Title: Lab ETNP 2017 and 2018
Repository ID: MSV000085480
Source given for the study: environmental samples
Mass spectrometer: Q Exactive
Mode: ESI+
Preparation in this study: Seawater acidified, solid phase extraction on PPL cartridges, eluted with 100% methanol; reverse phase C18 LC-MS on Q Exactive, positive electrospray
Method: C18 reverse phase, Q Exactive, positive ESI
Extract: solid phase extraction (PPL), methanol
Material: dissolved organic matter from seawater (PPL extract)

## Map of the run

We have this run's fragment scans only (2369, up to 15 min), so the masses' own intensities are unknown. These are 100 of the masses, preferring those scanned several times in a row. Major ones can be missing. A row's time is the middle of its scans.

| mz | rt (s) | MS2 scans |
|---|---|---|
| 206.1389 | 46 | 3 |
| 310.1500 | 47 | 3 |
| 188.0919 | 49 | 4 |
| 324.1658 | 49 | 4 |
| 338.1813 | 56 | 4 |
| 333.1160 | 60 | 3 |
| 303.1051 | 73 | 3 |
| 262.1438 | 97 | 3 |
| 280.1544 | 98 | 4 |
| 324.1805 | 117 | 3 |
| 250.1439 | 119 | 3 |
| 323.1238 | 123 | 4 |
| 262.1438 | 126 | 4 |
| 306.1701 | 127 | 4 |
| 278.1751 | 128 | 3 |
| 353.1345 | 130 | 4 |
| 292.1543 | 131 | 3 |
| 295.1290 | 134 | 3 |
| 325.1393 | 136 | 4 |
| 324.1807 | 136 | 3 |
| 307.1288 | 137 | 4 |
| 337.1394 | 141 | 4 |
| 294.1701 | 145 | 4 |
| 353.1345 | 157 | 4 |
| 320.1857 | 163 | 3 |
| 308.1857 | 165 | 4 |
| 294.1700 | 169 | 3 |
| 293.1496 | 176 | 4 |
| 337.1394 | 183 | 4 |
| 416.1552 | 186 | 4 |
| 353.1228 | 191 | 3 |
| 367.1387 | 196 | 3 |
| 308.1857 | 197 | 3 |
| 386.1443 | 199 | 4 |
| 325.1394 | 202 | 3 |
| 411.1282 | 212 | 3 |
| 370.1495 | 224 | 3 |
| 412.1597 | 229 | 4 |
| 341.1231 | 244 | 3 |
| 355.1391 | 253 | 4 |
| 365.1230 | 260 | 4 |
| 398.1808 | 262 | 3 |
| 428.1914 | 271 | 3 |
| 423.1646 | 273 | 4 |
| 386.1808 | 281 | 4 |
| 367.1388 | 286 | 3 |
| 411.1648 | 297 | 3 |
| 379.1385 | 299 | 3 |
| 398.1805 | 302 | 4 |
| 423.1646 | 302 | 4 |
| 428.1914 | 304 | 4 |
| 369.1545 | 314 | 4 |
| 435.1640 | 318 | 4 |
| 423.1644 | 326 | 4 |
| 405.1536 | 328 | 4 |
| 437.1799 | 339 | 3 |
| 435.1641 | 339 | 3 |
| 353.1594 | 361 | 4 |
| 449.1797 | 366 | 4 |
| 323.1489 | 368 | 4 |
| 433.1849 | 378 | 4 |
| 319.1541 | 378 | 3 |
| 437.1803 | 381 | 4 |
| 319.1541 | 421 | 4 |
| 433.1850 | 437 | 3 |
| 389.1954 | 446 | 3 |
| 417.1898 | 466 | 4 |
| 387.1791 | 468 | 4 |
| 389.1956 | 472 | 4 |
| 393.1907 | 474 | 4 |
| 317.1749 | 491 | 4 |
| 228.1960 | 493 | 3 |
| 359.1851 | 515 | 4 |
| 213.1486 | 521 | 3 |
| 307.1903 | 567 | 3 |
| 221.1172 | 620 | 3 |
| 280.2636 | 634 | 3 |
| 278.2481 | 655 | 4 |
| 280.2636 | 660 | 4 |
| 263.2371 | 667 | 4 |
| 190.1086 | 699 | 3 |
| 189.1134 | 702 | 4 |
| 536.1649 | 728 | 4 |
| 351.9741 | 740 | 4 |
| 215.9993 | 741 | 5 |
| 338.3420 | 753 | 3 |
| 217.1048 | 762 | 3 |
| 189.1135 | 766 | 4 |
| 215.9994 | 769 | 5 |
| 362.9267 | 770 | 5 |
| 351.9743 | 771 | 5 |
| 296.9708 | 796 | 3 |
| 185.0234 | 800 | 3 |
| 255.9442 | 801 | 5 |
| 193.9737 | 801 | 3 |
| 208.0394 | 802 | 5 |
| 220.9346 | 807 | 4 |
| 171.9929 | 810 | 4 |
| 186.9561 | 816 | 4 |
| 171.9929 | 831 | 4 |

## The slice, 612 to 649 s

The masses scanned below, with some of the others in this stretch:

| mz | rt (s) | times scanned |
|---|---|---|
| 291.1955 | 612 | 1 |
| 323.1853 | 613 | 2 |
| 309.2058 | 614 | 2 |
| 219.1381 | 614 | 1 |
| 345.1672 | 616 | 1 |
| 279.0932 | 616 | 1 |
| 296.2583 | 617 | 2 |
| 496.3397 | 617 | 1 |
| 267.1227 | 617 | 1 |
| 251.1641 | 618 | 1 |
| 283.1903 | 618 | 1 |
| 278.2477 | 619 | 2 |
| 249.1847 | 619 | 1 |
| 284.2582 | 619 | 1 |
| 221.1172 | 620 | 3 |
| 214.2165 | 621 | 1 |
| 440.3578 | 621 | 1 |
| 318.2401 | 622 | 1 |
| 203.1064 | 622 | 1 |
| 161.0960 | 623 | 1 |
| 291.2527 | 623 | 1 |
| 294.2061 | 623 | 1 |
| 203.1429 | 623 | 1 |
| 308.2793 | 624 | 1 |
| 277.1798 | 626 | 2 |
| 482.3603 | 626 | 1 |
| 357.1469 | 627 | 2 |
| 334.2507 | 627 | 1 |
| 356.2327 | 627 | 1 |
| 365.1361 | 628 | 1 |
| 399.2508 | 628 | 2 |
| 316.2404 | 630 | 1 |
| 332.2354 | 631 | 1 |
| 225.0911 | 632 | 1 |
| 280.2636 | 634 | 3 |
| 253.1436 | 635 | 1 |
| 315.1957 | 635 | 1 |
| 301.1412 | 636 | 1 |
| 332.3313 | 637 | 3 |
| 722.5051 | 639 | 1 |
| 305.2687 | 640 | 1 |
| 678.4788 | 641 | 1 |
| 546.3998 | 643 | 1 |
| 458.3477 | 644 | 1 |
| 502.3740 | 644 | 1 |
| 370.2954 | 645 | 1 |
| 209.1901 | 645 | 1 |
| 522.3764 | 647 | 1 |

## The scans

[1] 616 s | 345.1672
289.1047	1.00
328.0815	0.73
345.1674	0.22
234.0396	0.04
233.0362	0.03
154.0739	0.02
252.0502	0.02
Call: Losses from the precursor: C4H8 to 289.1047. Tentative composition C18H26NaO5+. This ion alone may not settle the call.

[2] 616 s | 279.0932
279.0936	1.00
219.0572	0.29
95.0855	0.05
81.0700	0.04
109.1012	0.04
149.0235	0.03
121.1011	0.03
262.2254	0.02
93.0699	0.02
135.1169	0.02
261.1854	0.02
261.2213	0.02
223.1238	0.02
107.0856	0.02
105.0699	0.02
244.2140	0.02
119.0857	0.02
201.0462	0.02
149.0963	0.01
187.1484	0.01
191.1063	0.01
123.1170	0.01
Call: Ion formula C18H16OP+; adduct and structure open.

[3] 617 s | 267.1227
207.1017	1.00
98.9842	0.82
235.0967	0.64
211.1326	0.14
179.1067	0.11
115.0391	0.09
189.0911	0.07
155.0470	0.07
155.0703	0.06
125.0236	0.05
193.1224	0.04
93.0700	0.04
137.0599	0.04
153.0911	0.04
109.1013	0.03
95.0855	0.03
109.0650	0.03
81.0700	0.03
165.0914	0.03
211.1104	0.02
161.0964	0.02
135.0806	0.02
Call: Losses from the precursor: CH4O to 235.0967, C2H4O2 to 207.1017. C14H19O5+; most likely C14H18O5 as [M+H]+. No structure assigned.

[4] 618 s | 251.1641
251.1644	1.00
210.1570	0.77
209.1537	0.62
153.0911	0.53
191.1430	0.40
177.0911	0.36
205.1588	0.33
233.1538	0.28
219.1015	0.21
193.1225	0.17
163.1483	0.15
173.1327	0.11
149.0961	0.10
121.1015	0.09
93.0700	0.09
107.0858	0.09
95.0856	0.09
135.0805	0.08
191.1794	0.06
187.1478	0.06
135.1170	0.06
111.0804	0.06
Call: Losses from the precursor: H2O to 233.1538, C2H2O to 209.1537, CH2O2 to 205.1588, C2H4O2 to 191.1430. C15H23O3+; most likely C15H22O3 as [M+H]+. No structure assigned.

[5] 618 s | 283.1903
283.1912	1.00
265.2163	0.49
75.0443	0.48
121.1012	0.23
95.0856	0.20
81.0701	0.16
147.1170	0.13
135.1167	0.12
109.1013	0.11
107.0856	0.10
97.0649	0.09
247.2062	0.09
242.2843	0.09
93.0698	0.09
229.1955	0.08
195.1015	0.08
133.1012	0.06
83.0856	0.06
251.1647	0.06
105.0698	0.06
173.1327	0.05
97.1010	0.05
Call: Losses from the precursor: CH4O to 251.1647. Tentative composition C16H27O4+.

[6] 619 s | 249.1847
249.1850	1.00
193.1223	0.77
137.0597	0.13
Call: Losses from the precursor: C4H8 to 193.1223. Likely 3',5'-Bis(tert-butyl)-4'-hydroxyacetophenone, CC(=O)c1cc(C(C)(C)C)c(O)c(C(C)(C)C)c1 (C16H24O2, [M+H]+).
Structure candidates for C16H24O2 [M+H]+, most likely first: 3',5'-Bis(tert-butyl)-4'-hydroxyacetophenone, CC(=O)c1cc(C(C)(C)C)c(O)c(C(C)(C)C)c1, p=86%; 1-(3,5-dibutyl-4-hydroxyphenyl)ethanone, CCCCc1cc(C(C)=O)cc(CCCC)c1O, p=4%; other, p=10%

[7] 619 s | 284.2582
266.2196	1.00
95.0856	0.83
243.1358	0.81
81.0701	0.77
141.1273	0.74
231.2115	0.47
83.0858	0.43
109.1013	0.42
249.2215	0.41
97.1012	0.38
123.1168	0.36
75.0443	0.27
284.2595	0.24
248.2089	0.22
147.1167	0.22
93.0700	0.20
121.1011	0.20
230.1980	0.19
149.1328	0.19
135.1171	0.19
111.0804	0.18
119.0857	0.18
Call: Losses from the precursor: H2O + NH3 to 249.2215. Ion formula C17H34NO2+; adduct and structure open.

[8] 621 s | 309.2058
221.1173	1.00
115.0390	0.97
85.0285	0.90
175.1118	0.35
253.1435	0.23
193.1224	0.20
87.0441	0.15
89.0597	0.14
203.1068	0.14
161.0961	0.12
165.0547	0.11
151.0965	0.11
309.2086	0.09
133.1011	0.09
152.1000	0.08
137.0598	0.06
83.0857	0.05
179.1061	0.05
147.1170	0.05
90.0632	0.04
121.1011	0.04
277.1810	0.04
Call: Losses from the precursor: C4H8 to 253.1435. C18H29O4+; most likely C18H28O4 as [M+H]+. No structure assigned.

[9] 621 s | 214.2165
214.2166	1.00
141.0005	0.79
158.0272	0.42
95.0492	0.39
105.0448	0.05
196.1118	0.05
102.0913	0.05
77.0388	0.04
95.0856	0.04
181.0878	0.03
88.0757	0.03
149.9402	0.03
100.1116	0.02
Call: Ion formula C13H28NO+; adduct and structure open.

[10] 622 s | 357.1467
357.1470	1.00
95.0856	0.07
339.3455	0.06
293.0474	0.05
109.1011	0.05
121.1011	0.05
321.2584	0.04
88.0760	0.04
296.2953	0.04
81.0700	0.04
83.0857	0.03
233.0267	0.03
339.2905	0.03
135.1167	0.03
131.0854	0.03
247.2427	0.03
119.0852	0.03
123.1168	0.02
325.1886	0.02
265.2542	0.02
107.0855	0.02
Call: Tentative composition C19H26KO4+. This ion alone may not settle the call.

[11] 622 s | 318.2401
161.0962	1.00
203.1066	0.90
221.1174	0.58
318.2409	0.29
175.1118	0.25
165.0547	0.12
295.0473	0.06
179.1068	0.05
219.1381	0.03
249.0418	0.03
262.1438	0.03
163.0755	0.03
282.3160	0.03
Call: Tentative composition C18H33NNaO2+. This ion alone may not settle the call. Some main peaks are unassigned, so the spectrum may be mixed.

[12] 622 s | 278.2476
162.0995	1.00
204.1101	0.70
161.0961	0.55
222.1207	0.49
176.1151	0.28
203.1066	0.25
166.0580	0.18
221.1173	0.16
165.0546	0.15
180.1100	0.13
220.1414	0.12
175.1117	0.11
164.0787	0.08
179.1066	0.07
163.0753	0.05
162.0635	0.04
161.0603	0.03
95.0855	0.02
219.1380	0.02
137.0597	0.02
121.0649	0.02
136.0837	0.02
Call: Tentative composition C18H32NO+. This ion alone may not settle the call. Some main peaks are unassigned, so the spectrum may be mixed.

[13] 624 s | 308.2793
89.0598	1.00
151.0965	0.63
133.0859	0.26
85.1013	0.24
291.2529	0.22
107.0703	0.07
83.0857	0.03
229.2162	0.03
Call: Losses from the precursor: NH3 to 291.2529. [M+NH4]+ of C16H34O4; a weak lead is 2-[2-(2-decoxyethoxy)ethoxy]ethanol, CCCCCCCCCCOCCOCCOCCO or something close to it. Likely class: Organooxygen compounds.

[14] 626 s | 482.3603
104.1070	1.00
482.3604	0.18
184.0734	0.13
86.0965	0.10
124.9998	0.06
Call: Probably LPC O-16:0, C24H52NO6P, as [M+H]+.

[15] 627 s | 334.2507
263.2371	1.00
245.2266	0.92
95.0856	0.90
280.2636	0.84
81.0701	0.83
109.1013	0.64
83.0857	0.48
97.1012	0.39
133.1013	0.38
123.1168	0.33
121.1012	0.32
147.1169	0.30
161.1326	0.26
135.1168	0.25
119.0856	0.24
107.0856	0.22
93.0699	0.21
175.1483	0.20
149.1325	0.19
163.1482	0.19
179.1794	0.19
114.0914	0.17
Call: Small ions: 109.1013 C8H13+, 97.1012 C7H13+, 95.0856 C7H11+, 83.0857 C6H11+, 81.0701 C6H9+. Tentative formulas, best first: C17H37NO3P+ 0.16.

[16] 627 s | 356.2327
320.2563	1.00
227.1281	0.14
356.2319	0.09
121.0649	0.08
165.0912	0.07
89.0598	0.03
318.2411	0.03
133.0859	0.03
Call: Losses from the precursor: HCl to 320.2563. Small ions: 165.0912 C10H13O2+, 121.0649 C8H9O+.

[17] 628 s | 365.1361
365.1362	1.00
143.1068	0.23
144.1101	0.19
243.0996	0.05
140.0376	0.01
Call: C20H22NaO5+; most likely C20H22O5 as [M+Na]+. No structure assigned. This scan alone may not settle the call.

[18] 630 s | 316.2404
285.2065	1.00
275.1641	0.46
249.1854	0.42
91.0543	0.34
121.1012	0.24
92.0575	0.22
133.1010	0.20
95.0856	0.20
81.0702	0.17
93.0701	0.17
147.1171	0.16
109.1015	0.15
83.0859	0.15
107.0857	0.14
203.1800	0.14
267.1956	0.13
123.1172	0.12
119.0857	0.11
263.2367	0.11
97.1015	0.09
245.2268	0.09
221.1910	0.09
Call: Small ions: 121.1012 C9H13+, 95.0856 C7H11+, 93.0701 C7H9+, 91.0543 C7H7+, 81.0702 C6H9+. Possible markers: 91.0543 (benzyl or tropylium).

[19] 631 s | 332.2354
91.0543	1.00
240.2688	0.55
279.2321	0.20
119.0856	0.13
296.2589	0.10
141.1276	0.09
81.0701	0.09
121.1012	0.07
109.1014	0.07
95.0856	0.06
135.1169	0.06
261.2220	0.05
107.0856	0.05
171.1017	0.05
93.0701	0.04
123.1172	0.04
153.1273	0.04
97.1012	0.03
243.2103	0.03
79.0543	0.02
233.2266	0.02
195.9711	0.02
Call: Small ions: 141.1276 C9H17O+, 121.1012 C9H13+, 119.0856 C9H11+, 91.0543 C7H7+, 81.0701 C6H9+. Possible markers: 91.0543 (benzyl or tropylium).

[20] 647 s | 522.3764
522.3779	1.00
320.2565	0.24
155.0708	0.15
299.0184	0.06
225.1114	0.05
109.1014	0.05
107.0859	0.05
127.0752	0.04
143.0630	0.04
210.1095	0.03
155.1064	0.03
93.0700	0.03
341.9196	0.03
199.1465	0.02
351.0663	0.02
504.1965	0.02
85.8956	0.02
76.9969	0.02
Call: Small ions: 155.1064 C9H15O2+, 155.0708 C8H11O3+, 127.0752 C7H11O2+, 109.1014 C8H13+, 107.0859 C8H11+.

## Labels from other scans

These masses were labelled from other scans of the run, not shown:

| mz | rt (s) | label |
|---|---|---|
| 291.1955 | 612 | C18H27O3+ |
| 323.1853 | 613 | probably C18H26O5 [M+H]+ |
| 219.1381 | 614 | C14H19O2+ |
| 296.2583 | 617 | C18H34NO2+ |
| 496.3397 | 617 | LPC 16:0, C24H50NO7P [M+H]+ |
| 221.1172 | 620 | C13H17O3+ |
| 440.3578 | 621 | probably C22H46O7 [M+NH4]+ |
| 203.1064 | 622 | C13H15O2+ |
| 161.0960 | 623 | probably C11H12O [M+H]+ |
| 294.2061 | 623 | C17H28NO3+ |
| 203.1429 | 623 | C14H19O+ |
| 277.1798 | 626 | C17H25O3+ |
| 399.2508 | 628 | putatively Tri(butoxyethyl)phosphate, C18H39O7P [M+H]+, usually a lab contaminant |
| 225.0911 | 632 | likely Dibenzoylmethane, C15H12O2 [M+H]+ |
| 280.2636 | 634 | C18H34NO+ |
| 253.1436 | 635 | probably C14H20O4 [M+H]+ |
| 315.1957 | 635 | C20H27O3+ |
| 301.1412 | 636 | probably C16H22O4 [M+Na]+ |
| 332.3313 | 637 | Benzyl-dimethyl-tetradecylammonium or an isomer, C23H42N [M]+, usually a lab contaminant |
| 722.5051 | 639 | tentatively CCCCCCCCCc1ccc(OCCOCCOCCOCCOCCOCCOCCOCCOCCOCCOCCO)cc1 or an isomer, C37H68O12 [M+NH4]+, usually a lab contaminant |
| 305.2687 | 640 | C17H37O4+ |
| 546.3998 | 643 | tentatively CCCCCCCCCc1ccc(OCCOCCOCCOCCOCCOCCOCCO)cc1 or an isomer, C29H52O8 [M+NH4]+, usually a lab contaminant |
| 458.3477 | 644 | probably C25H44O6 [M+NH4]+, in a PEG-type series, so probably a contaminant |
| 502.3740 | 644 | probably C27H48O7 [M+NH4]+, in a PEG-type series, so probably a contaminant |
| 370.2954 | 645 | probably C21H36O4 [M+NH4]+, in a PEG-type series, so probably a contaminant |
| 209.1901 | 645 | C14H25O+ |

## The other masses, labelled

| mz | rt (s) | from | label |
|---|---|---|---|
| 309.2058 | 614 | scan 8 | probably C18H28O4 [M+H]+ |
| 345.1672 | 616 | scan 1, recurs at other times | tentatively C18H26NaO5+ (perhaps background, or a peak's tail) |
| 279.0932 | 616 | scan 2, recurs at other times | probably C18H16OP+ (perhaps background, or a peak's tail) |
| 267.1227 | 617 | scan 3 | probably C14H18O5 [M+H]+ |
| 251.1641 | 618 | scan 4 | probably C15H22O3 [M+H]+ |
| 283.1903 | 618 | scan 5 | tentatively C16H27O4+ |
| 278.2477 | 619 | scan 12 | tentatively C18H32NO+ (the spectrum may be mixed) |
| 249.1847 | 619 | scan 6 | likely 3',5'-Bis(tert-butyl)-4'-hydroxyacetophenone, C16H24O2 [M+H]+, usually a lab contaminant |
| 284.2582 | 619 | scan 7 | C17H34NO2+ |
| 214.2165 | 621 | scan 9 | probably C13H28NO+ |
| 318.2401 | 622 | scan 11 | tentatively C18H33NNaO2+ (the spectrum may be mixed) |
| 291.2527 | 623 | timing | probably [M+H]+ of the molecule that gives 308.2793 (tentatively 2-[2-(2-decoxyethoxy)ethoxy]ethanol or an isomer), usually a lab contaminant |
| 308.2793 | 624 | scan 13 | tentatively 2-[2-(2-decoxyethoxy)ethoxy]ethanol or an isomer, C16H34O4 [M+NH4]+, usually a lab contaminant |
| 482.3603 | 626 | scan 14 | likely LPC O-16:0, C24H52NO6P [M+H]+ |
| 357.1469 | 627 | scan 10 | tentatively C19H26KO4+ |
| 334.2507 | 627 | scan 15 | not assigned |
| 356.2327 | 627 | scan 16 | not assigned |
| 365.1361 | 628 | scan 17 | probably C20H22O5 [M+Na]+ |
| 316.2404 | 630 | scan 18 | not assigned |
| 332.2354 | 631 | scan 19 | not assigned |
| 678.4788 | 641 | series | probably a PEG-type polymer or detergent, in a series 44.026 Da apart in neutral mass |
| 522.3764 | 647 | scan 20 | not assigned |

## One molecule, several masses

- At 624 s, 2 masses probably come from one molecule, tentatively 2-[2-(2-decoxyethoxy)ethoxy]ethanol or an isomer (C16H34O4), usually a lab contaminant: 308.2793 [M+NH4]+ and 291.2527 [M+H]+.